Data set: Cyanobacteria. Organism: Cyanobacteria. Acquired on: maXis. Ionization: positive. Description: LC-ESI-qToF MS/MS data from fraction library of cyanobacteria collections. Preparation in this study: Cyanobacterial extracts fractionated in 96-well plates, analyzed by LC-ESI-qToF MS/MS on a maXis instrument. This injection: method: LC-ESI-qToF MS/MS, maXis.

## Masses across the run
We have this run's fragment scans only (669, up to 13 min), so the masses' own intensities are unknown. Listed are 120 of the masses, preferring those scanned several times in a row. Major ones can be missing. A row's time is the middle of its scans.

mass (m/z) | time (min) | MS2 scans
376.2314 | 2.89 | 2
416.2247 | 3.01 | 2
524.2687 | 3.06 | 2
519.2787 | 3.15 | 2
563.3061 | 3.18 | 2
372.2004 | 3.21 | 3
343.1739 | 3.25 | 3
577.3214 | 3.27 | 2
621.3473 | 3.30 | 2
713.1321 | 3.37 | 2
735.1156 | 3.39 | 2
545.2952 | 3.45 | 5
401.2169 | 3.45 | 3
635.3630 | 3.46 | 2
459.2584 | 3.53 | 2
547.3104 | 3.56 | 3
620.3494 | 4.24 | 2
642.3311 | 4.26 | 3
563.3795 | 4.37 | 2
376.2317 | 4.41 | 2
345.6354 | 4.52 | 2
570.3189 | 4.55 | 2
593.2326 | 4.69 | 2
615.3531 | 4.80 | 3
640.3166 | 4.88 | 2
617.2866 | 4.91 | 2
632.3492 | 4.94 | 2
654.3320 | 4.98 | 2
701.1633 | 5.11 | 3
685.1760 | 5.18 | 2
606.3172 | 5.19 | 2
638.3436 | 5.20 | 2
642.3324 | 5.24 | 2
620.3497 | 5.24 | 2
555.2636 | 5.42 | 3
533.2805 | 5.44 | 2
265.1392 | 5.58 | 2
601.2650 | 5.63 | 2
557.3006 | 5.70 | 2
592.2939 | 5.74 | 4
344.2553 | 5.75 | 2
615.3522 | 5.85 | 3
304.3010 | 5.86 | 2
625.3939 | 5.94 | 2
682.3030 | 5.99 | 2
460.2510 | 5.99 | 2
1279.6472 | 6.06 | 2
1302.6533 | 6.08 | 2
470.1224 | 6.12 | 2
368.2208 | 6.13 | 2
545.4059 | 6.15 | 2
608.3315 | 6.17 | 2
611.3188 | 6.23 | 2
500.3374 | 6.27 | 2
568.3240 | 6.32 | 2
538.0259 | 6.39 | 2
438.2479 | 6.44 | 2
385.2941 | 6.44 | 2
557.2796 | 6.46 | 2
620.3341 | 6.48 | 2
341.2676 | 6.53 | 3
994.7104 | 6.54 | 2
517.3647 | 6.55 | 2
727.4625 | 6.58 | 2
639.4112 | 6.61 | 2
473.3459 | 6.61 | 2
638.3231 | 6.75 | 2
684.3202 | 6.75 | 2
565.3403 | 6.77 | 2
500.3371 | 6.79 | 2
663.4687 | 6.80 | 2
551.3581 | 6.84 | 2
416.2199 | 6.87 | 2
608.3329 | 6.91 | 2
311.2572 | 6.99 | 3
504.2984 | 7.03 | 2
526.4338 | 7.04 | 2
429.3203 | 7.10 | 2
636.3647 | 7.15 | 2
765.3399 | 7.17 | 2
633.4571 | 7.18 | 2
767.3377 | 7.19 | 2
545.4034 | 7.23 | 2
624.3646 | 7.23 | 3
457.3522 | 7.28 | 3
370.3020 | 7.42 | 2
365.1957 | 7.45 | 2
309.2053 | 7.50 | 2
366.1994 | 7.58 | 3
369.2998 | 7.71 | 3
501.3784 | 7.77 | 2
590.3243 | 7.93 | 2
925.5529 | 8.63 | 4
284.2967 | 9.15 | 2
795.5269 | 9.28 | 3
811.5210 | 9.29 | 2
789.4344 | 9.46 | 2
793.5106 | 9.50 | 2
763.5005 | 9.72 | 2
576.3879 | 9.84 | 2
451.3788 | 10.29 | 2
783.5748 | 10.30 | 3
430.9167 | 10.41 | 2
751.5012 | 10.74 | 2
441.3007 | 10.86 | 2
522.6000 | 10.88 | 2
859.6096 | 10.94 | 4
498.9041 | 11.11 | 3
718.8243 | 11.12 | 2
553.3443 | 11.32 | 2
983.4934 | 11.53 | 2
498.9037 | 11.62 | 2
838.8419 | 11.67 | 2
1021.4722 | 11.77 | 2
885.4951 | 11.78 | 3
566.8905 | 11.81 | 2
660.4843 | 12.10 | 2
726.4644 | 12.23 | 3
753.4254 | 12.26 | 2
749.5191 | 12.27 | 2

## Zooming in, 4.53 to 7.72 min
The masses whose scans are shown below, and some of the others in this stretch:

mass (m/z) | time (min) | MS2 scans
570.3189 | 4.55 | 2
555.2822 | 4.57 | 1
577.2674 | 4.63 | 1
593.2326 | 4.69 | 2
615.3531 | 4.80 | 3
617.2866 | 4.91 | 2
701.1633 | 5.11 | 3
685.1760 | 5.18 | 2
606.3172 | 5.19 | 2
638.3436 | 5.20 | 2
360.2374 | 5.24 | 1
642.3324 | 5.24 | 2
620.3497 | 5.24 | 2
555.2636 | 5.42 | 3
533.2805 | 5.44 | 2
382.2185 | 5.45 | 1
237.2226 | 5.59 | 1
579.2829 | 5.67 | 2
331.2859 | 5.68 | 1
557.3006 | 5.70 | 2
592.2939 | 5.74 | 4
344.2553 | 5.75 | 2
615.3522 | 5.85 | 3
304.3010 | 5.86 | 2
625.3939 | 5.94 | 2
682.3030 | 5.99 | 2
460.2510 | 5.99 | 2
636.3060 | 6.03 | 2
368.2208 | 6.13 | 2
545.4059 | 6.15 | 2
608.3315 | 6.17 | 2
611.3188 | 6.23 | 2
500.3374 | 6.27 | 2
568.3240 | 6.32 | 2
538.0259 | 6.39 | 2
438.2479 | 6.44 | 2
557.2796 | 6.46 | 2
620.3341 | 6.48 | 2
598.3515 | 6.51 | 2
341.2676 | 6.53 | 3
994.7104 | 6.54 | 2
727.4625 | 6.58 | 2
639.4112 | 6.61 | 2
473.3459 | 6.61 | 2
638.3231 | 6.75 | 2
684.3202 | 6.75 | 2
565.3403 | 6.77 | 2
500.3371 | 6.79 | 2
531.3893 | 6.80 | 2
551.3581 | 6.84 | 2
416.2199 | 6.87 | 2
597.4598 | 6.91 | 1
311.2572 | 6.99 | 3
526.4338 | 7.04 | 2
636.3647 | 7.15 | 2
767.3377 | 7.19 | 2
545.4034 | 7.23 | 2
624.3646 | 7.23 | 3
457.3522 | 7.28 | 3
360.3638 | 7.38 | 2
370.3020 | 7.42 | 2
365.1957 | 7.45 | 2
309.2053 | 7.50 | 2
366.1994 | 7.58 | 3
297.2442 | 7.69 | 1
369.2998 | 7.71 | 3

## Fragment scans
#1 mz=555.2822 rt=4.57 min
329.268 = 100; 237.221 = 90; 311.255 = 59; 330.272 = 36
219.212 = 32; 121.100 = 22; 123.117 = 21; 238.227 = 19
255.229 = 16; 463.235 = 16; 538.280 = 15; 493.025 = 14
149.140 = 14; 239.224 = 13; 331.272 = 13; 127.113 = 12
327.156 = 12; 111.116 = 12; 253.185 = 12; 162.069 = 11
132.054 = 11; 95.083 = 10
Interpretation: Tentatively the lipid SQMG 16:1 (C25H46O11S, [M+H]+).
Peak assignments:
  111.116 = C8H15+
  121.100 = C9H13+
  123.117 = C9H15+
  127.113 = C8H15O+
  219.212 = C16H27+
  237.221 = C16H29O+
  255.229 = C16H31O2+
  311.255 = C19H35O3+
  329.268 = C19H37O4+
  463.235 = C22H39O8S+ loss of C3H8O3

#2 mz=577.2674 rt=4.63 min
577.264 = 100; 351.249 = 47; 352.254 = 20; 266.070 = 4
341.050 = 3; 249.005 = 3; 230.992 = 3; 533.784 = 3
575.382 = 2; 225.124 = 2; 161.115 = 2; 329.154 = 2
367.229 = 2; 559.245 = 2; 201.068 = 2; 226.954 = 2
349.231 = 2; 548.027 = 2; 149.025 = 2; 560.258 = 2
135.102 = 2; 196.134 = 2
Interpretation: Elutes with scan 1, and together they fit one molecule, C25H46O11S, as [M+H]+ there and [M+Na]+ here. Tentatively the lipid SQMG 16:1 (C25H46O11S, [M+Na]+). Another ion of the same compound would help confirm this.
Peak assignments:
  135.102 = C6H15O3+
  329.154 = C14H26NaO7+
  349.231 = C19H34NaO4+
  577.264 = C25H46NaO11S+ (precursor)

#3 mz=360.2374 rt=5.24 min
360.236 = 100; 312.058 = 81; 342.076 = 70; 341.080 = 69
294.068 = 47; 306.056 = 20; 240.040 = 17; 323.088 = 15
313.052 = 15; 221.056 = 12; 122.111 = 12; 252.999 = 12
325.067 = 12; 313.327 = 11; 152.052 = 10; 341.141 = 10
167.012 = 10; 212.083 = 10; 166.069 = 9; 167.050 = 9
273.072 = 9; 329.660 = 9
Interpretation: Best ion formula, uncertain: C22H34NOS+. This scan alone may not settle the call. Much of the strong signal is not assigned to this ion.

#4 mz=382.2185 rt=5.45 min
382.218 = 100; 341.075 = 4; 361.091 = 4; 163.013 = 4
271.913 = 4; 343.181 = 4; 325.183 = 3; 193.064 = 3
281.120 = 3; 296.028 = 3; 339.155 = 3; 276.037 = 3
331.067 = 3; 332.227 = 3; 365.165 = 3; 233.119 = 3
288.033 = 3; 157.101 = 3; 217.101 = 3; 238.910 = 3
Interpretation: Best ion formula, uncertain: C22H33NNaOS+. Another ion of the same compound would help confirm this.

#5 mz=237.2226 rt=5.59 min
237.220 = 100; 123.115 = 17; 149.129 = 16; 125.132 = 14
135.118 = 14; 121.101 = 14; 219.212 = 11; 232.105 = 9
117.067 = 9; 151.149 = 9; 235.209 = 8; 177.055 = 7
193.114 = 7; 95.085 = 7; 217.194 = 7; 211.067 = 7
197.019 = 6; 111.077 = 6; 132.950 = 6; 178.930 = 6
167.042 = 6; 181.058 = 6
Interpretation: Best ion formula, uncertain: C16H29O+. This scan alone may not settle the call.

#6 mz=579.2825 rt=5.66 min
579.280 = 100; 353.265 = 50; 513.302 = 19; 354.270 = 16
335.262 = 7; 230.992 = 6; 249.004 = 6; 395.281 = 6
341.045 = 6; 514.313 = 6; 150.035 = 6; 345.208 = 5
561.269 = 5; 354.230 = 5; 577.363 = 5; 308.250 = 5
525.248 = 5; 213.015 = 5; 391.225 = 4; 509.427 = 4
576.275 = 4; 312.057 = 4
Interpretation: Tentatively the lipid SQMG 16:0 (C25H48O11S, [M+Na]+).
Peak assignments:
  335.262 = C18H39O3S+
  513.302 = C25H46NaO9+ loss of H2O2S
  561.269 = C25H46NaO10S+ loss of H2O
  579.280 = C25H48NaO11S+ (precursor)

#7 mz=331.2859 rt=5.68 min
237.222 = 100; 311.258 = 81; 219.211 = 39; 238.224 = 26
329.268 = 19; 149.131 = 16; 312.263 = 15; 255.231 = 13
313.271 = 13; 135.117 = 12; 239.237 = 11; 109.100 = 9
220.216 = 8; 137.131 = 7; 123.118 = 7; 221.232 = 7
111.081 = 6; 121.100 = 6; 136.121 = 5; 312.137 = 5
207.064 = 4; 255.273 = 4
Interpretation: Best ion formula, uncertain: C19H39O4+.
Peak assignments:
  109.100 = C8H13+
  111.081 = C7H11O+
  121.100 = C9H13+
  123.118 = C9H15+
  135.117 = C10H15+
  137.131 = C10H17+
  149.131 = C11H17+
  219.211 = C16H27+
  237.222 = C16H29O+
  239.237 = C16H31O+ loss of C3H8O3
  255.231 = C16H31O2+ loss of C3H8O2
  313.271 = C19H37O3+ loss of H2O

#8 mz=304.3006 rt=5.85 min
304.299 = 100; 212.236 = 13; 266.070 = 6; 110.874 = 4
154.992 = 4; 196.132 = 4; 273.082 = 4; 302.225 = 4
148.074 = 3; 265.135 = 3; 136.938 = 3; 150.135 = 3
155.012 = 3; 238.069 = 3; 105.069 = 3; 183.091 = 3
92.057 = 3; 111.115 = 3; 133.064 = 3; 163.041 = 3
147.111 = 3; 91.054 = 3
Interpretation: Tentatively Benzododecinium, CCCCCCCCCCCC[N+](C)(C)Cc1ccccc1 or a related isomer (C21H38N, [M]+).

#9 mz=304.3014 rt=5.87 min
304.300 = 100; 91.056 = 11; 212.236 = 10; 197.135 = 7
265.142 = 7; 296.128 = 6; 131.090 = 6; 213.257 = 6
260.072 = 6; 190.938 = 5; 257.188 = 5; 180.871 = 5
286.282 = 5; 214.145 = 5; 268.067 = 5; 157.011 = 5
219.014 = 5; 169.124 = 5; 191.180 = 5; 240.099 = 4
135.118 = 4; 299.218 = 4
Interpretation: Best ion formula, uncertain: C21H38N+.

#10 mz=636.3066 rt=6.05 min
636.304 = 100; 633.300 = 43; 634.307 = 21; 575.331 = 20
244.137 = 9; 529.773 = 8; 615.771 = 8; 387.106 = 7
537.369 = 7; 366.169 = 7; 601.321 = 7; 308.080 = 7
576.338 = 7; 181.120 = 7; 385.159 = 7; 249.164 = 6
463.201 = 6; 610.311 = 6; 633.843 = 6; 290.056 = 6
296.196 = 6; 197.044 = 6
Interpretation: Best ion formula, uncertain: C33H47KN3O7+. Another ion of the same compound would help confirm this.
Peak assignments:
  181.120 = C6H17N2O4+
  197.044 = C9H9O5+
  636.304 = C33H47KN3O7+ (precursor)

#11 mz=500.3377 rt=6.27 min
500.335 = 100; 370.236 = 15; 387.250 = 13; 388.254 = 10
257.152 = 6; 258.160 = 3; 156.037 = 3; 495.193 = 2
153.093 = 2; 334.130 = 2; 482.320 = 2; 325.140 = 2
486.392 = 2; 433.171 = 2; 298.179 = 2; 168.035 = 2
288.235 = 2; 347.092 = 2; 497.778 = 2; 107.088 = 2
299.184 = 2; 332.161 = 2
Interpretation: Best ion formula, uncertain: C30H46NO5+. Another ion of the same compound would help confirm this.

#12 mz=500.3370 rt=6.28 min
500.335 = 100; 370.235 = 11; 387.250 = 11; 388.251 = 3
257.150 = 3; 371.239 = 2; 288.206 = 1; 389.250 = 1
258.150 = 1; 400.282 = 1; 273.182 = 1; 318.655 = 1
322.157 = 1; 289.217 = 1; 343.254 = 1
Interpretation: Best ion formula, uncertain: C28H47NNaO5+.
Peak assignments:
  257.150 = C15H22NaO2+
  258.150 = C16H20NO2+
  289.217 = C19H29O2+
  370.235 = C21H33NNaO3+
  500.335 = C28H47NNaO5+ (precursor)

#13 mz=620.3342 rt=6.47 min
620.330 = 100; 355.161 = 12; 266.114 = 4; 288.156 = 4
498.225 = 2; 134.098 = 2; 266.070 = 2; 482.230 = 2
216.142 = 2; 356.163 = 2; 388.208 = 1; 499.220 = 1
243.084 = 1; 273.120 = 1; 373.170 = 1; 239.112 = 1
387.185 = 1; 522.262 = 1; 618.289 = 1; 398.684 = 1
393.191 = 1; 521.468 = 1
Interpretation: Likely Yanucamide A, C#CCCCC1OC(=O)CCNC(=O)C(Cc2ccccc2)N(C)C(=O)C(C(C)C)OC(=O)C(C(C)C)NC(=O)C1(C)C (C33H47N3O7, [M+Na]+).
Peak assignments:
  134.098 = C9H12N+
  239.112 = C9H19O7+
  273.120 = C13H18N2NaO3+
  373.170 = C18H26N2NaO5+
  387.185 = C19H28N2NaO5+
  620.330 = C33H47N3NaO7+ (precursor)
Structure candidates for C33H47N3O7 [M+Na]+, most likely first:
  Yanucamide A, C#CCCCC1OC(=O)CCNC(=O)C(Cc2ccccc2)N(C)C(=O)C(C(C)C)OC(=O)C(C(C)C)NC(=O)C1(C)C 0.73
  other 0.27

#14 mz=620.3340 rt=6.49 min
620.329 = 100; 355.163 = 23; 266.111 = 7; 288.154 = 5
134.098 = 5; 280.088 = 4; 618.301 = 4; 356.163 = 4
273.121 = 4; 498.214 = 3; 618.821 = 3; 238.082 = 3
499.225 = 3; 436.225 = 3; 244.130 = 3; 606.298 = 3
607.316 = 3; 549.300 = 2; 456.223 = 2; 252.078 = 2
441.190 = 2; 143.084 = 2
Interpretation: Likely Yanucamide A, C#CCCCC1OC(=O)CCNC(=O)C(Cc2ccccc2)N(C)C(=O)C(C(C)C)OC(=O)C(C(C)C)NC(=O)C1(C)C (C33H47N3O7, [M+Na]+).
Peak assignments:
  456.223 = C26H31N3NaO3+
  549.300 = C32H41N2O6+
  620.329 = C33H47N3NaO7+ (precursor)
Structure candidates for C33H47N3O7 [M+Na]+, most likely first:
  Yanucamide A, C#CCCCC1OC(=O)CCNC(=O)C(Cc2ccccc2)N(C)C(=O)C(C(C)C)OC(=O)C(C(C)C)NC(=O)C1(C)C 0.73
  other 0.27

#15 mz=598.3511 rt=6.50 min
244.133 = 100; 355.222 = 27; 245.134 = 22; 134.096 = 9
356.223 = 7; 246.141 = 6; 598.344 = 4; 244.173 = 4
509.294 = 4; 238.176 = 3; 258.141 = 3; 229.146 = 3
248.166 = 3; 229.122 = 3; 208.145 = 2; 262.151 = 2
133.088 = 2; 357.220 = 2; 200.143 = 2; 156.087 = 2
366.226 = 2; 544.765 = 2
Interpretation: Appears at about the same time as scan 13, and together they fit one molecule, C33H47N3O7, as [M+Na]+ there and [M+H]+ here. Tentatively Yanucamide A, C#CCCCC1OC(=O)CCNC(=O)C(Cc2ccccc2)N(C)C(=O)C(C(C)C)OC(=O)C(C(C)C)NC(=O)C1(C)C or a related isomer (C33H47N3O7, [M+H]+). Likely class: Peptidomimetics.
Peak assignments:
  134.096 = C9H12N+
  244.133 = C15H18NO2+
  355.222 = C18H31N2O5+
  598.344 = C33H48N3O7+ (precursor)
Structure candidates for C33H47N3O7 [M+H]+, most likely first:
  Yanucamide A, C#CCCCC1OC(=O)CCNC(=O)C(Cc2ccccc2)N(C)C(=O)C(C(C)C)OC(=O)C(C(C)C)NC(=O)C1(C)C 0.30
  other 0.70

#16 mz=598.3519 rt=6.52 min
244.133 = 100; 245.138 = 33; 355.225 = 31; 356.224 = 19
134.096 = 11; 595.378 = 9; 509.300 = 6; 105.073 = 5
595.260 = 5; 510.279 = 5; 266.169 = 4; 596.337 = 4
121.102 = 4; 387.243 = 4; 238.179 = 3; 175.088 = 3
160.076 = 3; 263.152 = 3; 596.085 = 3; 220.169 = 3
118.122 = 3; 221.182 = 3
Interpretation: Appears at about the same time as scan 13, and together they fit one molecule, C33H47N3O7, as [M+Na]+ there and [M+H]+ here. Tentatively Yanucamide A, C#CCCCC1OC(=O)CCNC(=O)C(Cc2ccccc2)N(C)C(=O)C(C(C)C)OC(=O)C(C(C)C)NC(=O)C1(C)C or a related isomer (C33H47N3O7, [M+H]+). Likely class: Peptidomimetics.
Peak assignments:
  134.096 = C9H12N+
  244.133 = C15H18NO2+
  266.169 = C10H24N3O5+
  356.224 = C22H30NO3+
  509.300 = C30H41N2O5+ loss of C3H7NO2
Structure candidates for C33H47N3O7 [M+H]+, most likely first:
  Yanucamide A, C#CCCCC1OC(=O)CCNC(=O)C(Cc2ccccc2)N(C)C(=O)C(C(C)C)OC(=O)C(C(C)C)NC(=O)C1(C)C 0.30
  other 0.70

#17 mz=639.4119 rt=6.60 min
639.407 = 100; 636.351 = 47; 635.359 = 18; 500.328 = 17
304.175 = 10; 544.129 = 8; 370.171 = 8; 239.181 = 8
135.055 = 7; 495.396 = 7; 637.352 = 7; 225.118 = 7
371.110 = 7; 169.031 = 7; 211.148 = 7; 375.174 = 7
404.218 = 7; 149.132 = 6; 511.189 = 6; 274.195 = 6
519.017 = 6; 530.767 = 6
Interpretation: Best ion formula, uncertain: C33H60NaO10+. Another ion of the same compound would help confirm this.

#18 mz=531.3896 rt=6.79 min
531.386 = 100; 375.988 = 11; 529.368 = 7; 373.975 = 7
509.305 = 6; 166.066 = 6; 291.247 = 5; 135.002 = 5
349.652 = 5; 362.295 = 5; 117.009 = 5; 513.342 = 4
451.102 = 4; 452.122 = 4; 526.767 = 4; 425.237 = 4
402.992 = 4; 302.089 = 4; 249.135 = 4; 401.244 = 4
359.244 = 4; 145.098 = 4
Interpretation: Best ion formula, uncertain: C27H56NaO8+. Another ion of the same compound would help confirm this.

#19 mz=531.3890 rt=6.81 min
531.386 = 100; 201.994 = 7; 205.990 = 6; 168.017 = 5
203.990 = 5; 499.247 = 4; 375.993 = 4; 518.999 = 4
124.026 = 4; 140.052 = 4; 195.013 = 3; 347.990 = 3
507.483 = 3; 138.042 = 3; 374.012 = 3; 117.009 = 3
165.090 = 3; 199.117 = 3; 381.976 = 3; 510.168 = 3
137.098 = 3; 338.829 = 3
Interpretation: Ion formula C27H56NaO8+; adduct and structure open. Another ion of the same compound would help confirm this.

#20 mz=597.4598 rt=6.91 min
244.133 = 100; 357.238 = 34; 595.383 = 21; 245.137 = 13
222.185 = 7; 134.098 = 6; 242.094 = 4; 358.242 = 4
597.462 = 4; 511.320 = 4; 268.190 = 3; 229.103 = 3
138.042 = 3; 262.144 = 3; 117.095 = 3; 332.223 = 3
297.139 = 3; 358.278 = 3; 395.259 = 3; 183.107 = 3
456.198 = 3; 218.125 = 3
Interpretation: Best ion formula, uncertain: C31H65O10+. Another ion of the same compound would help confirm this.

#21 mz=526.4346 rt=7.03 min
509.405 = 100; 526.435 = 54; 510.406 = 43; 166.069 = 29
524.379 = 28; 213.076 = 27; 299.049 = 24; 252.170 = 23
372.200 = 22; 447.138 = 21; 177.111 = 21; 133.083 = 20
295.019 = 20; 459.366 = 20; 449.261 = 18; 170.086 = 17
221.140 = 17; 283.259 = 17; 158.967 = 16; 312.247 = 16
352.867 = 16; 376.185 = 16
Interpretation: Best ion formula, uncertain: C27H60NO8+. This scan alone may not settle the call. Much of the strong signal is not assigned to this ion.

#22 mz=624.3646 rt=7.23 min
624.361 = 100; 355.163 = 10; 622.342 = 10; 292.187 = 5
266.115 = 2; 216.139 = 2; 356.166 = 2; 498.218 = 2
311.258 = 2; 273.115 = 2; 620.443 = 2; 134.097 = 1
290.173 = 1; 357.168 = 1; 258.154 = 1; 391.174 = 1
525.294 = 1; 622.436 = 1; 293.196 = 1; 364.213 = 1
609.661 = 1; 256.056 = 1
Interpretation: Best ion formula, uncertain: C33H51N3NaO7+.
Peak assignments:
  134.097 = C9H12N+
  216.139 = C14H18NO+
  498.218 = C24H33N3NaO7+
  624.361 = C33H51N3NaO7+ (precursor)
Structure candidates for C33H51N3O7 [M+Na]+, most likely first:
  CCCCC1OC(=O)CCNC(=O)C(Cc2ccccc2)N(C)C(=O)C(C(C)C)OC(=O)C(C(C)CC)NC(=O)C1(C)C 0.15
  CCCCCC1OC(=O)CCNC(=O)C(Cc2ccccc2)N(C)C(=O)C(C(C)C)OC(=O)C(C(C)C)NC(=O)C1(C)C (in silico) 0.03
  other 0.82

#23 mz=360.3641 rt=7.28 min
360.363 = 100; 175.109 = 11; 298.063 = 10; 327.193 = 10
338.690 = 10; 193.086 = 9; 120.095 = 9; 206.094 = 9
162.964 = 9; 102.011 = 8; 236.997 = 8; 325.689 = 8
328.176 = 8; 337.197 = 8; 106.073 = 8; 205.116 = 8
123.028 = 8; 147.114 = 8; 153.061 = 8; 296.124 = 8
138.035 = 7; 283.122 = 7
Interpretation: Best ion formula, uncertain: C25H46N+. This scan alone may not settle the call.

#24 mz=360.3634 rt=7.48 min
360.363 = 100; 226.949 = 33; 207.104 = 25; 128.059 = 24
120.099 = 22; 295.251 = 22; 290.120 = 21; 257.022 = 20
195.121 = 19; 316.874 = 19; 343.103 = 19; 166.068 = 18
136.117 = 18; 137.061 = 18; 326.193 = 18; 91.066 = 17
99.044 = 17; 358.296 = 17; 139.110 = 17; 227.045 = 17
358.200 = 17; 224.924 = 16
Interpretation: Best ion formula, uncertain: C25H46N+. This scan alone may not settle the call. Much of the strong signal is not assigned to this ion.

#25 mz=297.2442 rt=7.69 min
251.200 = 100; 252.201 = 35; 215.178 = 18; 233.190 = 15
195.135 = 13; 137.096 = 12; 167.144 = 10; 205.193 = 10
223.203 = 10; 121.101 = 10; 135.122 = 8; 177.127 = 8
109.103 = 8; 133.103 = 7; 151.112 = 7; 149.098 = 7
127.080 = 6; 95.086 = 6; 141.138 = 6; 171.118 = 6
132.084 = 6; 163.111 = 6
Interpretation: Best ion formula, uncertain: C18H33O3+. This scan alone may not settle the call.
Peak assignments:
  95.086 = C7H11+
  109.103 = C8H13+
  121.101 = C9H13+
  137.096 = C9H13O+
  149.098 = C10H13O+
  151.112 = C10H15O+
  163.111 = C11H15O+
  167.144 = C11H19O+
  205.193 = C15H25+ loss of C3H8O3
  215.178 = C16H23+
  223.203 = C15H27O+ loss of C3H6O2
  233.190 = C16H25O+
  251.200 = C16H27O2+ loss of C2H6O

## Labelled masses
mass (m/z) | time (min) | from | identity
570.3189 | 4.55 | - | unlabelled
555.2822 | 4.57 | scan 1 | tentatively SQMG 16:1, C25H46O11S [M+H]+
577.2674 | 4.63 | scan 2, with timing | probably [M+Na]+ of the molecule that gives 555.2822 (tentatively SQMG 16:1)
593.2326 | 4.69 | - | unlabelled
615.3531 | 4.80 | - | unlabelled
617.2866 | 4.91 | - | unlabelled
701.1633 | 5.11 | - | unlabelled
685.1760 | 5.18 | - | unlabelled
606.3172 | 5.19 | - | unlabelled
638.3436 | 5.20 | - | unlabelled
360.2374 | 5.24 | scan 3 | tentatively C22H34NOS+ (the spectrum may be mixed)
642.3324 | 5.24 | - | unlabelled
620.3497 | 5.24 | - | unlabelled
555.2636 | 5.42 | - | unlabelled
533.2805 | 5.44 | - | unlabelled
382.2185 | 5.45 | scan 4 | tentatively C22H33NNaOS+
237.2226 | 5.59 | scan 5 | tentatively C16H29O+
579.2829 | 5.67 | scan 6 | tentatively SQMG 16:0, C25H48O11S [M+Na]+
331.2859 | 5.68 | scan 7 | tentatively C19H39O4+
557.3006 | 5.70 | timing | probably [M+H]+ of the molecule that gives 579.2829 (tentatively SQMG 16:0)
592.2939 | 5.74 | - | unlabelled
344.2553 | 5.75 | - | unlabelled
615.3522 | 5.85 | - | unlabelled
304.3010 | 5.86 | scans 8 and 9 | tentatively Benzododecinium or an isomer, C21H38N [M]+, usually a lab contaminant
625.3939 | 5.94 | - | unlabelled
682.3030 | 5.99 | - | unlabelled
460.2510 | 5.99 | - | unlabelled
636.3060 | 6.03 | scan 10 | tentatively C33H47KN3O7+
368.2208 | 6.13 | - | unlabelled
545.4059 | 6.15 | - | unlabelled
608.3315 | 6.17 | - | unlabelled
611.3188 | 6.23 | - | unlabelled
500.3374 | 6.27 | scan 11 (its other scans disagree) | tentatively C30H46NO5+
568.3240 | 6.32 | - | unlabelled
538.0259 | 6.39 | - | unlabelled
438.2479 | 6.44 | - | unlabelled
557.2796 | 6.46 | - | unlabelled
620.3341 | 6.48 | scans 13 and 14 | likely Yanucamide A, C33H47N3O7 [M+Na]+
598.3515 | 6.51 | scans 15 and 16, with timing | probably [M+H]+ of the molecule that gives 620.3341 (likely Yanucamide A)
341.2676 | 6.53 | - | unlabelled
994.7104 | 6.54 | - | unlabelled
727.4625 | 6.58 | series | probably an ethoxylated polymer, in a series 44.026 Da apart in neutral mass
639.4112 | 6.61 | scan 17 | tentatively C33H60NaO10+, in a PEG-type series, so probably a contaminant
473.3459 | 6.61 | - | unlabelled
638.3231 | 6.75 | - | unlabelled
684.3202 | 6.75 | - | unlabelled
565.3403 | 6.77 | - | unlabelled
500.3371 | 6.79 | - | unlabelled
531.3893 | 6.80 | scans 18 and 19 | tentatively C27H56NaO8+
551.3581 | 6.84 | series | probably an ethoxylated polymer, in a series 44.026 Da apart in neutral mass
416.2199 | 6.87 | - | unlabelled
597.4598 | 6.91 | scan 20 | tentatively C31H65O10+
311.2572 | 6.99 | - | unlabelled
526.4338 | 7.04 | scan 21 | tentatively C27H60NO8+ (the spectrum may be mixed)
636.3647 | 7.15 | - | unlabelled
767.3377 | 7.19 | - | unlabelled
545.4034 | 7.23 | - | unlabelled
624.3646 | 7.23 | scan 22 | tentatively C33H51N3NaO7+
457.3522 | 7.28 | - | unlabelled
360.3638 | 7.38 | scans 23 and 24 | tentatively C25H46N+
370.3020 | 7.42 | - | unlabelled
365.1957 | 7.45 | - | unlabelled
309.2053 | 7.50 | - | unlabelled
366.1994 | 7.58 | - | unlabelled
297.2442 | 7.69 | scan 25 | tentatively C18H33O3+
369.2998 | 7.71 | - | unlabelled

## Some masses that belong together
- At 4.57 min, 2 masses probably come from one molecule, tentatively SQMG 16:1 (C25H46O11S): 555.2822 [M+H]+ and 577.2674 [M+Na]+.
- At 5.67 min, 2 masses probably come from one molecule, tentatively SQMG 16:0 (C25H48O11S): 579.2829 [M+Na]+ and 557.3006 [M+H]+.
- At 6.48 min, 2 masses probably come from one molecule, likely Yanucamide A (C33H47N3O7): 620.3341 [M+Na]+ and 598.3515 [M+H]+.